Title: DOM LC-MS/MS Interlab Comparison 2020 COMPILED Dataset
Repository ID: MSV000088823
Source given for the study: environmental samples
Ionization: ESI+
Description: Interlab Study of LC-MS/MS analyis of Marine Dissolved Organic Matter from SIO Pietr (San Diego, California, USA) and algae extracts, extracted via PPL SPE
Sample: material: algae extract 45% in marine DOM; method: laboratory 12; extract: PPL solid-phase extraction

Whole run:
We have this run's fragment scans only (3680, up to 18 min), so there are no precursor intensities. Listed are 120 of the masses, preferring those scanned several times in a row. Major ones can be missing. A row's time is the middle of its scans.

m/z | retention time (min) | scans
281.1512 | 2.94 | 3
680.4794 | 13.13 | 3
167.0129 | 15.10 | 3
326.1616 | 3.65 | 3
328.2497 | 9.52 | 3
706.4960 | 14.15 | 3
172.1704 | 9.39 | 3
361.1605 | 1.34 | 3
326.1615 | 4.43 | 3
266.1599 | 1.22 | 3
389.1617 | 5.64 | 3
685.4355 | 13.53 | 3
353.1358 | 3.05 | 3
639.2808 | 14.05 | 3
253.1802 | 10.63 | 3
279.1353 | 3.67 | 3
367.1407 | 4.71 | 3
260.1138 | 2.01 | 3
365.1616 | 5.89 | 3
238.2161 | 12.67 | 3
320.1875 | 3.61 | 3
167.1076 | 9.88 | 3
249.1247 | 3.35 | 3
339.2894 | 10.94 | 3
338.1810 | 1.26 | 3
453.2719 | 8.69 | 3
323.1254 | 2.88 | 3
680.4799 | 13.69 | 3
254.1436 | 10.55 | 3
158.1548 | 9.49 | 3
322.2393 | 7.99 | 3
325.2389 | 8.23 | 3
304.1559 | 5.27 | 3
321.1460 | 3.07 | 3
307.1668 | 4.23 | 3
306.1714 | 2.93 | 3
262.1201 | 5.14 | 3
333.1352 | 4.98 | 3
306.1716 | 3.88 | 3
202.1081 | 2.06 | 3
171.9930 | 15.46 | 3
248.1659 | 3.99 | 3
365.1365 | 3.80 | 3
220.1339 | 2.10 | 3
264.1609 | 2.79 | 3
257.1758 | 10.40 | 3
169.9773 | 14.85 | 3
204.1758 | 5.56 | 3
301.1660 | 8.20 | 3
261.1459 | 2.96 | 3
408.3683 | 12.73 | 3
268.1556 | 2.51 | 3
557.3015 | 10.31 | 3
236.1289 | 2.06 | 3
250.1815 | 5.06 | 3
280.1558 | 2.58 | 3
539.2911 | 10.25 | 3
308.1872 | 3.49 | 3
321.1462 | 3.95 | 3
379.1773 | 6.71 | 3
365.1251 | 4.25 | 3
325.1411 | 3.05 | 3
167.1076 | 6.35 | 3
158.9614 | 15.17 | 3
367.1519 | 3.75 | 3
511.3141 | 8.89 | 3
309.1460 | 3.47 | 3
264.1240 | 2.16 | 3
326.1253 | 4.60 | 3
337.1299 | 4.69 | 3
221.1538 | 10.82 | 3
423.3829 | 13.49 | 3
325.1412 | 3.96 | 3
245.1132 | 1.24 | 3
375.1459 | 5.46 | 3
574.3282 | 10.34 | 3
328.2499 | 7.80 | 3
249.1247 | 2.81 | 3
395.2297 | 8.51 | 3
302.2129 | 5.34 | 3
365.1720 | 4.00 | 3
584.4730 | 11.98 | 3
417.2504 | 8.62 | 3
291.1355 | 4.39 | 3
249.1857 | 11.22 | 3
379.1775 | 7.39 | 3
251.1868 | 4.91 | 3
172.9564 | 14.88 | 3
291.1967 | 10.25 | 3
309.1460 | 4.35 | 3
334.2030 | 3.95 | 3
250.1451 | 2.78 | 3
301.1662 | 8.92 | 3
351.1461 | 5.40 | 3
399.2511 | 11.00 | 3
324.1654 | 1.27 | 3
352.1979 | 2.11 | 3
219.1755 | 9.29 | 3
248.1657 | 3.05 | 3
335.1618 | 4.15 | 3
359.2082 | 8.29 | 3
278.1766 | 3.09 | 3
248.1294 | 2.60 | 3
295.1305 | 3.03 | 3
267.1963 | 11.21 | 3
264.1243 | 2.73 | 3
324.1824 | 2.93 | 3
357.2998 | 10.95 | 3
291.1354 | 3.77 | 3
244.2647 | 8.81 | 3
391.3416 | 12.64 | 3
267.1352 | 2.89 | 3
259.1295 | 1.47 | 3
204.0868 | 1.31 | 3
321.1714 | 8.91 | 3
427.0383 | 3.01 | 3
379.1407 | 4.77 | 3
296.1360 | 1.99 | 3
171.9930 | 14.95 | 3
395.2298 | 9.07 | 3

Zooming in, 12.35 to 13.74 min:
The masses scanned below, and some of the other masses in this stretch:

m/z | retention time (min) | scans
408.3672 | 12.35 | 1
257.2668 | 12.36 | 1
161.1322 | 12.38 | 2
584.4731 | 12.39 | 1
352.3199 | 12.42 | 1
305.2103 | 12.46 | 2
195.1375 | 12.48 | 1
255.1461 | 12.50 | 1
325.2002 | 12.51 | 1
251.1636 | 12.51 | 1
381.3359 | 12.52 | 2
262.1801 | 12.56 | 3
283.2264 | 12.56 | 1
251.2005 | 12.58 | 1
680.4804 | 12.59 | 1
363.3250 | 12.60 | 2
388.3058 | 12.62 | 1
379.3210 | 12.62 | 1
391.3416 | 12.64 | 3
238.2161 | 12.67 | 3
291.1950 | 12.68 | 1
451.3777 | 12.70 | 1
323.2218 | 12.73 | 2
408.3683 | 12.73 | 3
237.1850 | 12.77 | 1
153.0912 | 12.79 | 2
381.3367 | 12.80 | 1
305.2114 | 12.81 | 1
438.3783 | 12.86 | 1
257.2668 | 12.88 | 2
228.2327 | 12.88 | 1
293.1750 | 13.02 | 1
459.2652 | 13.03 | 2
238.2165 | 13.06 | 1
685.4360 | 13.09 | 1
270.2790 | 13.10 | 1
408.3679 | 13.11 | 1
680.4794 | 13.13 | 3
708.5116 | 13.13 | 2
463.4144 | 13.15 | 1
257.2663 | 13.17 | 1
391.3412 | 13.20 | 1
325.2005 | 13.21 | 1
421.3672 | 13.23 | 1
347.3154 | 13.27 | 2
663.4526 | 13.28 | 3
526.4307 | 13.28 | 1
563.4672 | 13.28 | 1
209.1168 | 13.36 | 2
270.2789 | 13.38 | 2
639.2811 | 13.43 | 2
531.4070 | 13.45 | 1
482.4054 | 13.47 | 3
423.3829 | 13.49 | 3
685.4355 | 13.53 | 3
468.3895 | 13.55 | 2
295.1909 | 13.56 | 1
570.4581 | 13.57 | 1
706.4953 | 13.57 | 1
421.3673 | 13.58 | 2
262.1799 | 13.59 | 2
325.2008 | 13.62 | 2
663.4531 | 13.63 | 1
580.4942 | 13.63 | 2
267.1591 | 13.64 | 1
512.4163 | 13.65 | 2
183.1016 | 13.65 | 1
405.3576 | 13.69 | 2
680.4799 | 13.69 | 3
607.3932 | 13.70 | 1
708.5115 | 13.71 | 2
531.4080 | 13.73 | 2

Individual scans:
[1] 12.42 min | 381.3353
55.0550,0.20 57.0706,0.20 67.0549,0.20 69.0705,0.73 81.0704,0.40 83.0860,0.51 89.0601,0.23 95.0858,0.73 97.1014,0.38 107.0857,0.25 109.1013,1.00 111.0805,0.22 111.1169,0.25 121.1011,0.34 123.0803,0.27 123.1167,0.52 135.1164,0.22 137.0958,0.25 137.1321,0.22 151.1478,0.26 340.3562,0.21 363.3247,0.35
Ion formula C24H45O3+; adduct and structure open. (p = 0.94).
Annotated peaks: 55.0550: C4H7+; 57.0706: C4H9+; 67.0549: C5H7+; 69.0705: C5H9+; 81.0704: C6H9+; 83.0860: C6H11+; 95.0858: C7H11+; 97.1014: C7H13+; 107.0857: C8H11+; 109.1013: C8H13+; 111.0805: C7H11O+; 111.1169: C8H15+; 123.1167: C9H15+

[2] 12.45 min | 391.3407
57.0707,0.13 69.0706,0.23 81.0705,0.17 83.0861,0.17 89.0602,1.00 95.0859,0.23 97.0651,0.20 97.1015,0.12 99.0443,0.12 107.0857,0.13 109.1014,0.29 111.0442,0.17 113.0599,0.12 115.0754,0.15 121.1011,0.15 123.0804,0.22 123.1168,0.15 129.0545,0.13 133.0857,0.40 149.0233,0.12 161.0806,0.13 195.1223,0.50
Likely formula C22H46O5 ([M+H]+, ion C22H47O5+). (p = 0.96).
Chance of each structure for C22H46O5 [M+H]+: 2-[2-[2-(2-tetradecoxyethoxy)ethoxy]ethoxy]ethanol, CCCCCCCCCCCCCCOCCOCCOCCOCCO (0.27); not listed (0.73)
Annotated peaks: 57.0707: C4H9+; 69.0706: C5H9+; 81.0705: C6H9+; 83.0861: C6H11+; 95.0859: C7H11+; 97.0651: C6H9O+; 97.1015: C7H13+; 99.0443: C5H7O2+; 107.0857: C8H11+; 109.1014: C8H13+; 111.0442: C6H7O2+; 113.0599: C6H9O2+; 115.0754: C6H11O2+; 123.1168: C9H15+; 129.0545: C6H9O3+

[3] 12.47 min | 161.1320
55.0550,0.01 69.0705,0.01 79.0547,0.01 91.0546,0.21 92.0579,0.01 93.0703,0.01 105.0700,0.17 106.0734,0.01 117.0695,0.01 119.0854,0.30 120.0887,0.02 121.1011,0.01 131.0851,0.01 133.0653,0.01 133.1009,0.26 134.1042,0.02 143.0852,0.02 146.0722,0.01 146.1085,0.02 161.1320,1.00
Ion formula C12H17+; adduct and structure open. (p = 0.91).
Annotated peaks: 55.0550: C4H7+; 91.0546: C7H7+ (C5H10 lost); 105.0700: C8H9+ (C4H8 lost); 119.0854: C9H11+ (C3H6 lost); 161.1320: C12H17+ precursor

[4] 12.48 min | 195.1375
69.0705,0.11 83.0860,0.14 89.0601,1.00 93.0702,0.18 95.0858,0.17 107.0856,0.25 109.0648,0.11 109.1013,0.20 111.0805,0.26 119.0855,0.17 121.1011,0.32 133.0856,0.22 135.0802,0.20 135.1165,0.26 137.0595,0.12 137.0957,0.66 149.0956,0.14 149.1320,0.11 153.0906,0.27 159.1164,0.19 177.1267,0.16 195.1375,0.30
Ion formula C12H19O2+; adduct and structure open. (p = 1.00).
Annotated peaks: 69.0705: C5H9+; 83.0860: C6H11+; 93.0702: C7H9+; 95.0858: C7H11+; 107.0856: C8H11+ (C4H8O2 lost); 109.0648: C7H9O+ (C5H10O lost); 109.1013: C8H13+ (C4H6O2 lost); 111.0805: C7H11O+ (C5H8O lost); 119.0855: C9H11+ (C3H8O2 lost); 137.0595: C8H9O2+ (C4H10 lost); 195.1375: C12H19O2+ precursor

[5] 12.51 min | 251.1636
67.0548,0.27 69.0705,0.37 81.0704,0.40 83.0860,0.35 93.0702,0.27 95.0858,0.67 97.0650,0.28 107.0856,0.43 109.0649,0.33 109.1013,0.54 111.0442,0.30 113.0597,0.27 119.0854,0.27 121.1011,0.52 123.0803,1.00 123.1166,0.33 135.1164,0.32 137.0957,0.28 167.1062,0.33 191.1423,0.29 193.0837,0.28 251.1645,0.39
Likely formula C15H22O3 ([M+H]+, ion C15H23O3+). (p = 0.73).
Annotated peaks: 67.0548: C5H7+; 69.0705: C5H9+; 81.0704: C6H9+; 83.0860: C6H11+; 93.0702: C7H9+; 95.0858: C7H11+; 97.0650: C6H9O+; 107.0856: C8H11+; 109.0649: C7H9O+; 109.1013: C8H13+; 111.0442: C6H7O2+; 113.0597: C6H9O2+; 119.0854: C9H11+; 123.1166: C9H15+; 251.1645: C15H23O3+ precursor

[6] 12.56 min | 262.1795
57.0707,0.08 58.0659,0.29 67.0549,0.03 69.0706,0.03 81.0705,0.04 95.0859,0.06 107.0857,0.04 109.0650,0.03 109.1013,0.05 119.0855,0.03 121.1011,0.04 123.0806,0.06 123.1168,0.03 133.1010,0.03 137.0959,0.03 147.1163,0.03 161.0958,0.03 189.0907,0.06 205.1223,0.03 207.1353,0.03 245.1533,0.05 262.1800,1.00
The ion is best explained as C12H20N7+.
Annotated peaks: 57.0707: C4H9+; 58.0659: C3H8N+; 67.0549: C5H7+; 69.0706: C5H9+; 81.0705: C6H9+; 95.0859: C7H11+; 137.0959: C7H11N3+•; 161.0958: C9H11N3+•; 207.1353: C9H15N6+ (C3H5N lost); 245.1533: C12H17N6+ (NH3 lost); 262.1800: C12H20N7+ precursor

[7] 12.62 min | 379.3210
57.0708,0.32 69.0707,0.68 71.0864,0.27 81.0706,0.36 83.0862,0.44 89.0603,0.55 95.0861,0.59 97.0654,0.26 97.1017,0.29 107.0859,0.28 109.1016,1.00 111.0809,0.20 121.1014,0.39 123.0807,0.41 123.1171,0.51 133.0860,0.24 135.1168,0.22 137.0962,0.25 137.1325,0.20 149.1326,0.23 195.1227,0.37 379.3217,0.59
Best ion formula, uncertain: C24H43O3+. (p = 0.76).
Annotated peaks: 57.0708: C4H9+; 69.0707: C5H9+; 71.0864: C5H11+; 81.0706: C6H9+; 83.0862: C6H11+; 95.0861: C7H11+; 97.0654: C6H9O+; 97.1017: C7H13+; 107.0859: C8H11+; 109.1016: C8H13+; 111.0809: C7H11O+; 123.1171: C9H15+; 135.1168: C10H15+; 137.0962: C9H13O+; 137.1325: C10H17+; 149.1326: C11H17+; 379.3217: C24H43O3+ precursor

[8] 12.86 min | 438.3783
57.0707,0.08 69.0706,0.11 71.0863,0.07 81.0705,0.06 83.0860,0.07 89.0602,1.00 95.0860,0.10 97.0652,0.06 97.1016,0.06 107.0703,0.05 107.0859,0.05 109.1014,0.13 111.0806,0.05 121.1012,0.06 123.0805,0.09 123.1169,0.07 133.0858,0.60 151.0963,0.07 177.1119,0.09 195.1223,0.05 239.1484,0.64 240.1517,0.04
Likely formula C23H48O6 ([M+NH4]+, ion C23H52NO6+). (p = 0.90). Likely class: Organooxygen compounds.
Annotated peaks: 57.0707: C4H9+; 69.0706: C5H9+; 71.0863: C5H11+; 81.0705: C6H9+; 83.0860: C6H11+; 95.0860: C7H11+; 97.0652: C6H9O+; 97.1016: C7H13+; 107.0703: C4H11O3+; 107.0859: C8H11+; 109.1014: C8H13+; 111.0806: C7H11O+; 123.1169: C9H15+

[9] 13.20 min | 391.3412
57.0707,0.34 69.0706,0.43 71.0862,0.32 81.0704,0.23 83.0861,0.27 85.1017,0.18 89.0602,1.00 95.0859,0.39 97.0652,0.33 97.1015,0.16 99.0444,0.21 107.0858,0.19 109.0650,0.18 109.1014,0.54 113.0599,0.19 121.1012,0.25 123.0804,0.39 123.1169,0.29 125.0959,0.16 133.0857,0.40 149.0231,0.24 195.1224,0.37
Likely formula C22H46O5 ([M+H]+, ion C22H47O5+). (p = 0.96).
Chance of each structure for C22H46O5 [M+H]+: 2-[2-[2-(2-tetradecoxyethoxy)ethoxy]ethoxy]ethanol, CCCCCCCCCCCCCCOCCOCCOCCOCCO (0.27); not listed (0.73)
Annotated peaks: 57.0707: C4H9+; 69.0706: C5H9+; 71.0862: C5H11+; 81.0704: C6H9+; 83.0861: C6H11+; 85.1017: C6H13+; 95.0859: C7H11+; 97.0652: C6H9O+; 97.1015: C7H13+; 99.0444: C5H7O2+; 107.0858: C8H11+; 109.0650: C7H9O+; 109.1014: C8H13+; 113.0599: C6H9O2+; 123.1169: C9H15+; 125.0959: C8H13O+

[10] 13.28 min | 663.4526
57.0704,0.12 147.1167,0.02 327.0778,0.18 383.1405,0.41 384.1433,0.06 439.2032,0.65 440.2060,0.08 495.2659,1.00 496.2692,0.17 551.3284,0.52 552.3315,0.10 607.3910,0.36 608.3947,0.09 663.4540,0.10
Level 2: Tris(2,4-di-tert-butylphenyl)phosphate | C42H63O4P | [M+H]+ | CC(C)(C)c1ccc(OP(=O)(Oc2ccc(C(C)(C)C)cc2C(C)(C)C)Oc2ccc(C(C)(C)C)cc2C(C)(C)C)c(C(C)(C)C)c1. (Organic acids and derivatives / Organic phosphoric acids and derivatives).
Annotated peaks: 439.2032: C26H32O4P+; 495.2659: C30H40O4P+; 607.3910: C38H56O4P+ (C4H8 lost); 663.4540: C42H64O4P+ precursor

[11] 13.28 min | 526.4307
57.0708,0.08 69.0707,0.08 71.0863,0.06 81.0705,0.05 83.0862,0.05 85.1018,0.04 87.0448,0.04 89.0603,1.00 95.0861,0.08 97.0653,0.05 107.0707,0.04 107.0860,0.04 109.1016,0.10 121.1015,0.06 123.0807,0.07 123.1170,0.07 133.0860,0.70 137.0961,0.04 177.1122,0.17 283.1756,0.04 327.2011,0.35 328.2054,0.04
Likely formula C27H56O8 ([M+NH4]+, ion C27H60NO8+). (p = 0.94). Likely class: Organooxygen compounds.
Chance of each structure for C27H56O8 [M+NH4]+: CCCCCCCCCCCCCOCCOCCOCCOCCOCCOCCOCCO (0.19); CCCCCCCCCCCC(C)OCCOCCOCCOCCOCCOCCOCCO (in silico) (0.10); not listed (0.71)
Annotated peaks: 57.0708: C4H9+; 69.0707: C5H9+; 71.0863: C5H11+; 81.0705: C6H9+; 83.0862: C6H11+; 85.1018: C6H13+; 87.0448: C4H7O2+; 95.0861: C7H11+; 97.0653: C6H9O+; 107.0860: C8H11+; 109.1016: C8H13+; 123.1170: C9H15+

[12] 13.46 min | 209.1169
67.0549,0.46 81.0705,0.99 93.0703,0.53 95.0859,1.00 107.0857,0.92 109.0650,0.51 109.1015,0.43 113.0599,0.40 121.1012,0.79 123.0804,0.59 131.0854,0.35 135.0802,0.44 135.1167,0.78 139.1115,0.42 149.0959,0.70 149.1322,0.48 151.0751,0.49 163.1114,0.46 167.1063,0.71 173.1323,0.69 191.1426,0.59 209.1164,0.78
Precursor loses C2H2O to 167.1063, CH2O2 to 163.1114, C2H4O2 to 149.0959, C2H2O3 to 135.1167. Fragments with one fitting formula: 131.0854 C10H11+, 109.1015 C8H13+, 107.0857 C8H11+, 95.0859 C7H11+, 93.0703 C7H9+, 81.0705 C6H9+, 67.0549 C5H7+.

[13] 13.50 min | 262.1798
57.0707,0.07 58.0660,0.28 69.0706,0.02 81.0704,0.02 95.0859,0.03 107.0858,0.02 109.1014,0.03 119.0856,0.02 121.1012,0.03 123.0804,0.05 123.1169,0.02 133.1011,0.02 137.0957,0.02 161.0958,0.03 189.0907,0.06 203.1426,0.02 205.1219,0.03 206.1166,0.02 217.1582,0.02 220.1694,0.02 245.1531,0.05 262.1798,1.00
Level 4: C12H20N7+.
Annotated peaks: 57.0707: C4H9+; 58.0660: C3H8N+; 69.0706: C5H9+; 81.0704: C6H9+; 95.0859: C7H11+; 205.1219: C9H13N6+ (C3H7N lost); 206.1166: C8H12N7+ (C4H8 lost); 245.1531: C12H17N6+ (NH3 lost); 262.1798: C12H20N7+ precursor

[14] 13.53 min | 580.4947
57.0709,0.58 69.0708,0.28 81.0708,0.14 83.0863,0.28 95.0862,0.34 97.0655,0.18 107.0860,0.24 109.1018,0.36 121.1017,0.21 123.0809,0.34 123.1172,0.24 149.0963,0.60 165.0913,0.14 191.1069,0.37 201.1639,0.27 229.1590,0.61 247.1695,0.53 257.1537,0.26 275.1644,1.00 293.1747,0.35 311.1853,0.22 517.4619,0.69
Likely formula C35H62O5 ([M+NH4]+, ion C35H66NO5+). (p = 0.88).
Annotated peaks: 57.0709: C4H9+; 69.0708: C5H9+; 81.0708: C6H9+; 83.0863: C6H11+; 95.0862: C7H11+; 97.0655: C6H9O+; 107.0860: C8H11+; 109.1018: C8H13+; 123.1172: C9H15+; 149.0963: C10H13O+; 165.0913: C10H13O2+; 191.1069: C12H15O2+; 201.1639: C15H21+; 229.1590: C16H21O+; 247.1695: C16H23O2+; 257.1537: C17H21O2+; 275.1644: C17H23O3+; 311.1853: C17H27O5+; 517.4619: C34H61O3+ (CH5NO2 lost)

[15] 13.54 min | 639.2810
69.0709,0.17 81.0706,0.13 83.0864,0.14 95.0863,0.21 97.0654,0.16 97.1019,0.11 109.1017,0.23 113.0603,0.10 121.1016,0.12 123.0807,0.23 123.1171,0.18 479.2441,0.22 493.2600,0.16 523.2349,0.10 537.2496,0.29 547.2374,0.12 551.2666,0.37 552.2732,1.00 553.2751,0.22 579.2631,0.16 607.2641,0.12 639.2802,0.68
Ranked ion formulas (unconfirmed): C35H43O11+, score 0.73. Top candidate: [M+H]+ of C35H42O11. Under C35H43O11+: assigned product ions: 579.2631 C33H39O9+, 551.2666 C32H39O8+, 547.2374 C32H35O8+, 537.2496 C31H37O8+, 523.2349 C30H35O8+, 493.2600 C30H37O6+, 479.2441 C29H35O6+, 123.1171 C9H15+, 113.0603 C6H9O2+, 109.1017 C8H13+, 97.1019 C7H13+, 97.0654 C6H9O+, 95.0863 C7H11+, 83.0864 C6H11+, 81.0706 C6H9+, 69.0709 C5H9+.

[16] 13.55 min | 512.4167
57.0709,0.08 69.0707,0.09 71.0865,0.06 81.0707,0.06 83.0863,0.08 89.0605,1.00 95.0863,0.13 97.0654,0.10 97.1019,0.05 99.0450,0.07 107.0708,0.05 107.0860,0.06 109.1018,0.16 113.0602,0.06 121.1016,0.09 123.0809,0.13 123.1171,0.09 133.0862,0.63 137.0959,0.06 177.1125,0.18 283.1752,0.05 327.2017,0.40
Likely formula C26H54O8 ([M+NH4]+, ion C26H58NO8+). (p = 0.87). Likely class: Organooxygen compounds.
Annotated peaks: 57.0709: C4H9+; 69.0707: C5H9+; 71.0865: C5H11+; 81.0707: C6H9+; 83.0863: C6H11+; 89.0605: C4H9O2+; 95.0863: C7H11+; 97.0654: C6H9O+; 97.1019: C7H13+; 99.0450: C5H7O2+; 107.0708: C4H11O3+; 107.0860: C8H11+; 109.1018: C8H13+; 113.0602: C6H9O2+; 123.1171: C9H15+; 137.0959: C9H13O+; 177.1125: C8H17O4+; 283.1752: C12H27O7+; 327.2017: C14H31O8+

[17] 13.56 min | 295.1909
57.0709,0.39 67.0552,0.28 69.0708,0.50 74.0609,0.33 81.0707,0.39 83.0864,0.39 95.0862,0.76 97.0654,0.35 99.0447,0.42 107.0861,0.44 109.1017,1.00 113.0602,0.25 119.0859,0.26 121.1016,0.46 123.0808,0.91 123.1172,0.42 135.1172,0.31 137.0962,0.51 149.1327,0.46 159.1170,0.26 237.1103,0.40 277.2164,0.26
Likely formula C17H26O4 ([M+H]+, ion C17H27O4+). (p = 0.87).
Annotated peaks: 57.0709: C4H9+; 67.0552: C5H7+; 69.0708: C5H9+; 81.0707: C6H9+; 83.0864: C6H11+; 95.0862: C7H11+; 97.0654: C6H9O+; 99.0447: C5H7O2+; 107.0861: C8H11+; 109.1017: C8H13+; 113.0602: C6H9O2+; 119.0859: C9H11+; 123.1172: C9H15+; 135.1172: C10H15+; 137.0962: C9H13O+; 149.1327: C11H17+; 159.1170: C12H15+

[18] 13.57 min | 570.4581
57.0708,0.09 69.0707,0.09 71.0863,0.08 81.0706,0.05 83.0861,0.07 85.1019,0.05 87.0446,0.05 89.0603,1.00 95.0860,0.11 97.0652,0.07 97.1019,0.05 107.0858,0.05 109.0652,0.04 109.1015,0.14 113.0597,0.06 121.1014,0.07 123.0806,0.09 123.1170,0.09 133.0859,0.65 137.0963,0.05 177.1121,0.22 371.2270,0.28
Likely formula C29H60O9 ([M+NH4]+, ion C29H64NO9+). (p = 0.89). Likely class: Organooxygen compounds.
Chance of each structure for C29H60O9 [M+NH4]+: CCCCCCCCCCCC(C)OCCOCCOCCOCCOCCOCCOCCOCCO (0.26); CCCCCCCCCCCCCOCCOCCOCCOCCOCCOCCOCCOCCO (0.14); CCCCCCCCCCC(CC)OCCOCCOCCOCCOCCOCCOCCOCCO (in silico) (0.04); CCCCCCC(CCCCCC)OCCOCCOCCOCCOCCOCCOCCOCCO (in silico) (0.03); not listed (0.53)
Annotated peaks: 57.0708: C4H9+; 69.0707: C5H9+; 71.0863: C5H11+; 81.0706: C6H9+; 83.0861: C6H11+; 85.1019: C6H13+; 87.0446: C4H7O2+; 89.0603: C4H9O2+; 95.0860: C7H11+; 97.0652: C6H9O+; 97.1019: C7H13+; 107.0858: C8H11+; 109.0652: C7H9O+; 109.1015: C8H13+; 113.0597: C6H9O2+; 123.1170: C9H15+; 137.0963: C9H13O+; 177.1121: C8H17O4+

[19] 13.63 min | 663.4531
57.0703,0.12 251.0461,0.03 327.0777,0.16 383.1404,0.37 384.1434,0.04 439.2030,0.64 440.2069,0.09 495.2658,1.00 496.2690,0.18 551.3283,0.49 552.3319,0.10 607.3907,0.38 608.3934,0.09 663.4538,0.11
Best ion formula, uncertain: C42H64O4P+. This scan alone may not settle the call.

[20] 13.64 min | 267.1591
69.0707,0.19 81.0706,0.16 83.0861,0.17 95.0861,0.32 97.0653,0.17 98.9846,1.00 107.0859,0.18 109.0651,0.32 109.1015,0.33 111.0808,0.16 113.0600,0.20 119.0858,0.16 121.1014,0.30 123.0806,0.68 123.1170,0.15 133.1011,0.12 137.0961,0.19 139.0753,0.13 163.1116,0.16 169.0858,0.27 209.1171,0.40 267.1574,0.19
Ion formula C15H23O4+; adduct and structure open. (p = 0.99).
Annotated peaks: 69.0707: C5H9+; 81.0706: C6H9+; 83.0861: C6H11+; 95.0861: C7H11+; 97.0653: C6H9O+; 107.0859: C8H11+; 109.0651: C7H9O+; 109.1015: C8H13+; 111.0808: C7H11O+; 113.0600: C6H9O2+; 119.0858: C9H11+; 123.1170: C9H15+; 137.0961: C9H13O+; 139.0753: C8H11O2+

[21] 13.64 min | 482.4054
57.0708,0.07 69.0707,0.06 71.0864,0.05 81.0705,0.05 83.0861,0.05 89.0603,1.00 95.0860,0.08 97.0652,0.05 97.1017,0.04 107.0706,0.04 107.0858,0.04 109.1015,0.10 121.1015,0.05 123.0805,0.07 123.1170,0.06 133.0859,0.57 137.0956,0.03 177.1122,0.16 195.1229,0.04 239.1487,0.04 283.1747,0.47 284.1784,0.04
Likely formula C25H52O7 ([M+NH4]+, ion C25H56NO7+). (p = 0.85).
Chance of each structure for C25H52O7 [M+NH4]+: CCCCCCCCCCCCCOCCOCCOCCOCCOCCOCCO (0.13); CCCCCCCCCCCC(C)OCCOCCOCCOCCOCCOCCO (in silico) (0.07); not listed (0.80)
Annotated peaks: 57.0708: C4H9+; 69.0707: C5H9+; 71.0864: C5H11+; 81.0705: C6H9+; 83.0861: C6H11+; 95.0860: C7H11+; 97.0652: C6H9O+; 107.0706: C4H11O3+; 107.0858: C8H11+; 109.1015: C8H13+; 123.1170: C9H15+; 195.1229: C8H19O5+

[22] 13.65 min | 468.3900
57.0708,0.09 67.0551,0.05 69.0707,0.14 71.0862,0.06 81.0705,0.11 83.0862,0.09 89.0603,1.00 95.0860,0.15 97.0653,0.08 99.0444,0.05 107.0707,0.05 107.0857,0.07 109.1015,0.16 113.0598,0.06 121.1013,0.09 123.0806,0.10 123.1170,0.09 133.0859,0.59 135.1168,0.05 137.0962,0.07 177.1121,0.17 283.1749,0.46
Likely formula C24H50O7 ([M+NH4]+, ion C24H54NO7+). (p = 0.76). Likely class: Organooxygen compounds.
Chance of each structure for C24H50O7 [M+NH4]+: Hexaethylene glycol monododecyl ether, CCCCCCCCCCCCOCCOCCOCCOCCOCCOCCO (0.38); CCCCCCCCCCC(C)OCCOCCOCCOCCOCCOCCO (in silico) (0.05); not listed (0.57)
Annotated peaks: 57.0708: C4H9+; 67.0551: C5H7+; 69.0707: C5H9+; 71.0862: C5H11+; 81.0705: C6H9+; 83.0862: C6H11+; 95.0860: C7H11+; 97.0653: C6H9O+; 99.0444: C5H7O2+; 107.0707: C4H11O3+; 107.0857: C8H11+; 109.1015: C8H13+; 113.0598: C6H9O2+; 123.1170: C9H15+; 135.1168: C10H15+; 137.0962: C9H13O+

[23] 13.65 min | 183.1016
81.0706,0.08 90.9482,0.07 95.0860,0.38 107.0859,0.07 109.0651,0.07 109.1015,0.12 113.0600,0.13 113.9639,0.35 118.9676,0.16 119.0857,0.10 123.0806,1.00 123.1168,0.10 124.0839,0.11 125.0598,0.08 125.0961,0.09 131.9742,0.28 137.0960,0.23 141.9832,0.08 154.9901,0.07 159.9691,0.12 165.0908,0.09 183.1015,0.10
Likely formula C10H14O3 ([M+H]+, ion C10H15O3+). (p = 0.84).
Annotated peaks: 81.0706: C6H9+; 95.0860: C7H11+ (C3H4O3 lost); 107.0859: C8H11+ (C2H4O3 lost); 109.0651: C7H9O+ (C3H6O2 lost); 109.1015: C8H13+ (C2H2O3 lost); 113.0600: C6H9O2+ (C4H6O lost); 119.0857: C9H11+ (CH2O2 + H2O lost); 125.0598: C7H9O2+ (C3H6O lost); 125.0961: C8H13O+ (C2H2O2 lost); 137.0960: C9H13O+ (CH2O2 lost); 183.1015: C10H15O3+ precursor

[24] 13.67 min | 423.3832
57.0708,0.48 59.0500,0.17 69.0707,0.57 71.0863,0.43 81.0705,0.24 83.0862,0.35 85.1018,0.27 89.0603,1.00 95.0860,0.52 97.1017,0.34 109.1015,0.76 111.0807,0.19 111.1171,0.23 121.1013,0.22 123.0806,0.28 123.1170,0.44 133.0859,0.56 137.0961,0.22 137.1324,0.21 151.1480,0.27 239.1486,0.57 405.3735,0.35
Likely formula C27H50O3 ([M+H]+, ion C27H51O3+). (p = 0.90).
Annotated peaks: 57.0708: C4H9+; 59.0500: C3H7O+; 69.0707: C5H9+; 71.0863: C5H11+; 81.0705: C6H9+; 83.0862: C6H11+; 85.1018: C6H13+; 95.0860: C7H11+; 97.1017: C7H13+; 109.1015: C8H13+; 111.0807: C7H11O+; 111.1171: C8H15+; 123.1170: C9H15+; 137.0961: C9H13O+; 137.1324: C10H17+; 405.3735: C27H49O2+ (H2O lost)

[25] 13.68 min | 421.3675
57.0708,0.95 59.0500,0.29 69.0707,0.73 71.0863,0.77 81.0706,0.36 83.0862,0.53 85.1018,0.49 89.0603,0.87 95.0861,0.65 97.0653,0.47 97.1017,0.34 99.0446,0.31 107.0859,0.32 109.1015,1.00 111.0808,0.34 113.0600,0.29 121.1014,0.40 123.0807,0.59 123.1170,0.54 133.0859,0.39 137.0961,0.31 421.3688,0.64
Likely formula C27H48O3 ([M+H]+, ion C27H49O3+). (p = 0.75).
Annotated peaks: 57.0708: C4H9+; 59.0500: C3H7O+; 69.0707: C5H9+; 71.0863: C5H11+; 81.0706: C6H9+; 83.0862: C6H11+; 85.1018: C6H13+; 95.0861: C7H11+; 97.0653: C6H9O+; 97.1017: C7H13+; 99.0446: C5H7O2+; 107.0859: C8H11+; 109.1015: C8H13+; 111.0808: C7H11O+; 113.0600: C6H9O2+; 123.1170: C9H15+; 137.0961: C9H13O+; 421.3688: C27H49O3+ precursor

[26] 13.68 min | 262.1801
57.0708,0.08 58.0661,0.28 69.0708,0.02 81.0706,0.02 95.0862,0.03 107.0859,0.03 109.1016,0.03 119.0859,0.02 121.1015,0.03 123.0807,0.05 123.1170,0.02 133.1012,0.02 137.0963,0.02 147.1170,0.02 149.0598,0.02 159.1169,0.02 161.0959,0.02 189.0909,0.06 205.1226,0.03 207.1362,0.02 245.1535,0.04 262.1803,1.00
Best ion formula, uncertain: C16H24NO2+. This scan alone may not settle the call. (p = 0.90).
Annotated peaks: 57.0708: C4H9+; 58.0661: C3H8N+; 69.0708: C5H9+; 81.0706: C6H9+; 95.0862: C7H11+; 107.0859: C8H11+; 109.1016: C8H13+; 119.0859: C9H11+; 123.1170: C9H15+; 137.0963: C9H13O+; 147.1170: C11H15+; 149.0598: C9H9O2+; 159.1169: C12H15+; 205.1226: C13H17O2+ (C3H7N lost); 262.1803: C16H24NO2+ precursor

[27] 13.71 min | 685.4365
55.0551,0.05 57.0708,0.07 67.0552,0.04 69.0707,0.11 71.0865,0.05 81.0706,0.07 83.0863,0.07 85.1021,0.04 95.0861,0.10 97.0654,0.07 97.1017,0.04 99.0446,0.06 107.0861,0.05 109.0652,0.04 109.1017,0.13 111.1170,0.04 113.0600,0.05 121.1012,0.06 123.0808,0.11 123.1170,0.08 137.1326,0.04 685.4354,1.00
Likely Tris(2,4-di-tert-butylphenyl)phosphate, CC(C)(C)c1ccc(OP(=O)(Oc2ccc(C(C)(C)C)cc2C(C)(C)C)Oc2ccc(C(C)(C)C)cc2C(C)(C)C)c(C(C)(C)C)c1 (C42H63O4P, [M+Na]+). (p = 0.77). Likely class: Organic phosphoric acids and derivatives. This ion alone may not settle the call.
Annotated peaks: 55.0551: C4H7+; 57.0708: C4H9+ from *C(C)(C)C; 67.0552: C5H7+; 69.0707: C5H9+; 71.0865: C5H11+; 81.0706: C6H9+; 83.0863: C6H11+; 85.1021: C6H13+; 95.0861: C7H11+; 97.0654: C6H9O+; 97.1017: C7H13+; 107.0861: C8H11+; 109.0652: C7H9O+; 109.1017: C8H13+; 111.1170: C8H15+; 123.1170: C9H15+; 137.1326: C10H17+; 685.4354: C42H63NaO4P+ precursor

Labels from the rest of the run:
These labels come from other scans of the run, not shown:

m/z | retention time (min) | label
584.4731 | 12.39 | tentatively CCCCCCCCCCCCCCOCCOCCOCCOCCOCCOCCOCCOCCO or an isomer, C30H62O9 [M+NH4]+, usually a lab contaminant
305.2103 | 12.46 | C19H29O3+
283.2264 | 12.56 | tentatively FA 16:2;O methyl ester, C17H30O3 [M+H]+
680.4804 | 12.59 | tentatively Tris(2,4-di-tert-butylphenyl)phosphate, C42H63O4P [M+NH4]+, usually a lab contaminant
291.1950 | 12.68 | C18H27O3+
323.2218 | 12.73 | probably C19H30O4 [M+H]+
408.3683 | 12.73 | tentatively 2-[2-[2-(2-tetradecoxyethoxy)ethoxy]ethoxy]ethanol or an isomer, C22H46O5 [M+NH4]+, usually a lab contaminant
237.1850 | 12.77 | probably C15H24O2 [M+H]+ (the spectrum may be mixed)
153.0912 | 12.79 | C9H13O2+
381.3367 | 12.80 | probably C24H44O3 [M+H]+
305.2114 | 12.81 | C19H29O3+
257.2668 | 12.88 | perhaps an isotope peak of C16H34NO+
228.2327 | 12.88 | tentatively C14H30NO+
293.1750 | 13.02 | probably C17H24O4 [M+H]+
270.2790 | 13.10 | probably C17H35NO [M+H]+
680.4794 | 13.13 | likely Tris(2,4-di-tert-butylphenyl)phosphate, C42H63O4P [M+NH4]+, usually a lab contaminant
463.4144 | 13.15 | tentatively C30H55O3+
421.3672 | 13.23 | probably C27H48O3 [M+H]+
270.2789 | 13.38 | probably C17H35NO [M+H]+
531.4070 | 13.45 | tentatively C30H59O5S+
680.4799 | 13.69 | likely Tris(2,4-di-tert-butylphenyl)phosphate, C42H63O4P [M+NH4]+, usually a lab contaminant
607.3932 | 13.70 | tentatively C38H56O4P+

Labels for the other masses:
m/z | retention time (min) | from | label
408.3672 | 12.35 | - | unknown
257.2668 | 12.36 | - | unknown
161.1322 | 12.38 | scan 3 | C12H17+
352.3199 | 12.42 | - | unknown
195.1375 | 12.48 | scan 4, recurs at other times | C12H19O2+ (perhaps background, or a peak's tail)
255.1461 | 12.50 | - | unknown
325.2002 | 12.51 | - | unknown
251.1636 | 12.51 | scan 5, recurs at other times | probably C15H22O3 [M+H]+ (perhaps background, or a peak's tail)
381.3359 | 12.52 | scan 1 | C24H45O3+
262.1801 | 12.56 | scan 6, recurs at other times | C12H20N7+ (perhaps background, or a peak's tail)
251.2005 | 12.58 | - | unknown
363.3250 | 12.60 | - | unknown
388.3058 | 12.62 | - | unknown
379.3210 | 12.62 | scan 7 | tentatively C24H43O3+
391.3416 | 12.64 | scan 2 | probably C22H46O5 [M+H]+
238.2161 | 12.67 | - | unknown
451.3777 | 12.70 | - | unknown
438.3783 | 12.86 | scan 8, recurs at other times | probably C23H48O6 [M+NH4]+ (perhaps background, or a peak's tail)
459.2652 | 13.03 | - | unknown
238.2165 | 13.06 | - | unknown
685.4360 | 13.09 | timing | probably [M+Na]+ of the molecule that gives 680.4794 (likely Tris(2,4-di-tert-butylphenyl)phosphate), usually a lab contaminant
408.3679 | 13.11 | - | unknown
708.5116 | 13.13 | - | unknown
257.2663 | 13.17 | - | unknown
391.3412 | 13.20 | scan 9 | probably C22H46O5 [M+H]+
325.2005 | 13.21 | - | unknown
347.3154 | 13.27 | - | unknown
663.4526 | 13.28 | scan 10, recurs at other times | putatively Tris(2,4-di-tert-butylphenyl)phosphate, C42H63O4P [M+H]+, usually a lab contaminant (perhaps background, or a peak's tail)
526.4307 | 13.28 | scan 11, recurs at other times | probably C27H56O8 [M+NH4]+ (perhaps background, or a peak's tail)
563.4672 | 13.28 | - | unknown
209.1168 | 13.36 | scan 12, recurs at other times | unknown (perhaps background, or a peak's tail)
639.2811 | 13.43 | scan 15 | unknown
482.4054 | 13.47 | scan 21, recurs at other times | probably C25H52O7 [M+NH4]+ (perhaps background, or a peak's tail)
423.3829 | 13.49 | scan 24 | probably C27H50O3 [M+H]+
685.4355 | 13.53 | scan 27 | likely Tris(2,4-di-tert-butylphenyl)phosphate, C42H63O4P [M+Na]+, usually a lab contaminant
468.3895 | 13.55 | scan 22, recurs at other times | probably C24H50O7 [M+NH4]+ (perhaps background, or a peak's tail)
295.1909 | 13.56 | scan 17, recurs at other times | probably C17H26O4 [M+H]+ (perhaps background, or a peak's tail)
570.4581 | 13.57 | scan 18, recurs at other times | probably C29H60O9 [M+NH4]+ (perhaps background, or a peak's tail)
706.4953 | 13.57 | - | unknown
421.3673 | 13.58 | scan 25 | probably C27H48O3 [M+H]+
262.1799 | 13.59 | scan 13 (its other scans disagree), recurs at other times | C12H20N7+ (perhaps background, or a peak's tail)
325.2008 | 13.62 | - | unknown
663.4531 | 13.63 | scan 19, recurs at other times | tentatively C42H64O4P+ (perhaps background, or a peak's tail)
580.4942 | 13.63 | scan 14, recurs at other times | probably C35H62O5 [M+NH4]+ (perhaps background, or a peak's tail)
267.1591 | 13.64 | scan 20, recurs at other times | C15H23O4+ (perhaps background, or a peak's tail)
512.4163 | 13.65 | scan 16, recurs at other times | probably C26H54O8 [M+NH4]+ (perhaps background, or a peak's tail)
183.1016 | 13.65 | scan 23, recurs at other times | probably C10H14O3 [M+H]+ (perhaps background, or a peak's tail)
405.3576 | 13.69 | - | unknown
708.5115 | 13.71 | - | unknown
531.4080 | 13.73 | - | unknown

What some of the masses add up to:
- At 13.13 min, 2 masses probably come from one molecule, likely Tris(2,4-di-tert-butylphenyl)phosphate (C42H63O4P), usually a lab contaminant: 680.4794 [M+NH4]+ and 685.4360 [M+Na]+.